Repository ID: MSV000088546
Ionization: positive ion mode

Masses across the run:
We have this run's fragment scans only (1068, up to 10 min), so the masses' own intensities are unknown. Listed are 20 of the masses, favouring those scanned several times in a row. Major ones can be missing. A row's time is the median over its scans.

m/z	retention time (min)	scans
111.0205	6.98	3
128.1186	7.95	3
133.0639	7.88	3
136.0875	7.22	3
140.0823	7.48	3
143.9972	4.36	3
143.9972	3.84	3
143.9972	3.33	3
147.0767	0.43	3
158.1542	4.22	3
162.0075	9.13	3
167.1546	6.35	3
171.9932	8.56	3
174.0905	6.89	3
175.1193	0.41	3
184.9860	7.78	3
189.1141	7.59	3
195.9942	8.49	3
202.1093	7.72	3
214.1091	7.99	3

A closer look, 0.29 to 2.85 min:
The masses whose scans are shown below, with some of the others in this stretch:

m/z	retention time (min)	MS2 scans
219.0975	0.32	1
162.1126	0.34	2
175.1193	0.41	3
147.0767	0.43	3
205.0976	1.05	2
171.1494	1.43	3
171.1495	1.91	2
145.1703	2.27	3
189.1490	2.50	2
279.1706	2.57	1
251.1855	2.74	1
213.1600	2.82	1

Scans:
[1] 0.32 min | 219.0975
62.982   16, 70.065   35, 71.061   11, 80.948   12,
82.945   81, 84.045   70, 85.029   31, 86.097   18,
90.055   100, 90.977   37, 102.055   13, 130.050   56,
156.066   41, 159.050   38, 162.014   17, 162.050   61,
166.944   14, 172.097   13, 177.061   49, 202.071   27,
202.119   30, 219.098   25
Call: Likely formula C8H14N2O5 ([M+H]+, ion C8H15N2O5+).
Possible structures for C8H14N2O5 [M+H]+ (probability):
- CC(NC(=O)CCC(N)C(=O)O)C(=O)O, p=0.10
- none of these, p=0.90
Peaks:
- 219.098 = C8H15N2O5+ (precursor)
- 202.071 = C8H12NO5+ (loss of NH3)
- 156.066 = C7H10NO3+ (loss of CH5NO2)
- 130.050 = C5H8NO3+ (loss of C3H7NO2)
- 102.055 = C4H8NO2+
- 90.055 = C3H8NO2+
- 86.097 = C5H12N+
- 85.029 = C4H5O2+
- 84.045 = C4H6NO+
- 71.061 = C3H7N2+
- 70.065 = C4H8N+

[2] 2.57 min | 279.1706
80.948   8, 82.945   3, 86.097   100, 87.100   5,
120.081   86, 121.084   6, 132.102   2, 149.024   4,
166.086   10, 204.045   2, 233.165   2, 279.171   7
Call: Formula C15H22N2O3, ion [M+H]+. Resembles H-Leu-Phe-OH (CC(C)CC(N)C(=O)NC(Cc1ccccc1)C(=O)O) but not peak for peak; possibly an isomer. The spectrum does not separate it from H-Phe-Leu-OH (CC(C)CC(NC(=O)C(N)Cc1ccccc1)C(=O)O).
Peaks:
- 279.171 = C15H23N2O3+ (precursor)
- 166.086 = C9H12NO2+
- 149.024 = C8H5O3+
- 132.102 = C6H14NO2+
- 120.081 = C8H10N+
- 86.097 = C5H12N+

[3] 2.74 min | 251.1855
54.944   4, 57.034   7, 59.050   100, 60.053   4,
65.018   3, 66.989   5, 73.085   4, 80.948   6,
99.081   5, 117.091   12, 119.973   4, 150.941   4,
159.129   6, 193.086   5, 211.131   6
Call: Likely formula C12H26O5 ([M+H]+, ion C12H27O5+).
Possible structures for C12H26O5 [M+H]+ (probability):
- Tetrapropylene glycol, CC(O)COC(C)COC(C)COC(C)CO, p=0.52
- CC(O)COC(C)COCC(C)OCC(C)O, p=0.05
- 1-[2-[2-(2-hydroxypropoxy)propoxy]propoxy]propan-2-ol, CC(O)COCC(C)OCC(C)OCC(C)O, p=0.05
- CC(O)COCC(C)OC(C)COCC(C)O, p=0.05
- none of these, p=0.33
Peaks:
- 117.091 = C6H13O2+
- 99.081 = C6H11O+
- 59.050 = C3H7O+
- 57.034 = C3H5O+

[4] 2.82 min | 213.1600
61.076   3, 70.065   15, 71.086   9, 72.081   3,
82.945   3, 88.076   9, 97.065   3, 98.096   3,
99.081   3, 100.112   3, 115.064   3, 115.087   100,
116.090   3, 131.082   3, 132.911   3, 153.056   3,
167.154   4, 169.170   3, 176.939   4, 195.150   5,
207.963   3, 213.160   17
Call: Ion formula C11H21N2O2+; adduct and structure open.
Peaks:
- 213.160 = C11H21N2O2+ (precursor)
- 195.150 = C11H19N2O+ (loss of H2O)
- 167.154 = C10H19N2+ (loss of CH2O2)
- 115.087 = C5H11N2O+ (loss of C6H10O)
- 88.076 = C4H10NO+
- 71.086 = C5H11+
- 70.065 = C4H8N+

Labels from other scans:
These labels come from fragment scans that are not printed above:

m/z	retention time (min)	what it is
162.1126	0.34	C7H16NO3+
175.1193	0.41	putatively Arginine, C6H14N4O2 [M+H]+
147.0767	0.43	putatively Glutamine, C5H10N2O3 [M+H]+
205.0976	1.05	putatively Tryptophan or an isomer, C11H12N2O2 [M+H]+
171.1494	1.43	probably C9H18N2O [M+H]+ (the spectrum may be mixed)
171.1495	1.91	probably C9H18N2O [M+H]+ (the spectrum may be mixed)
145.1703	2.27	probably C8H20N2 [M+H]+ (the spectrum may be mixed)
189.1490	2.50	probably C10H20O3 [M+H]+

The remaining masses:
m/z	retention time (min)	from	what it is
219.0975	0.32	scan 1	probably C8H14N2O5 [M+H]+
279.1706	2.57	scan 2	tentatively H-Leu-Phe-OH or an isomer, C15H22N2O3 [M+H]+
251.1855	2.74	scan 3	probably C12H26O5 [M+H]+
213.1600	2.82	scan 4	C11H21N2O2+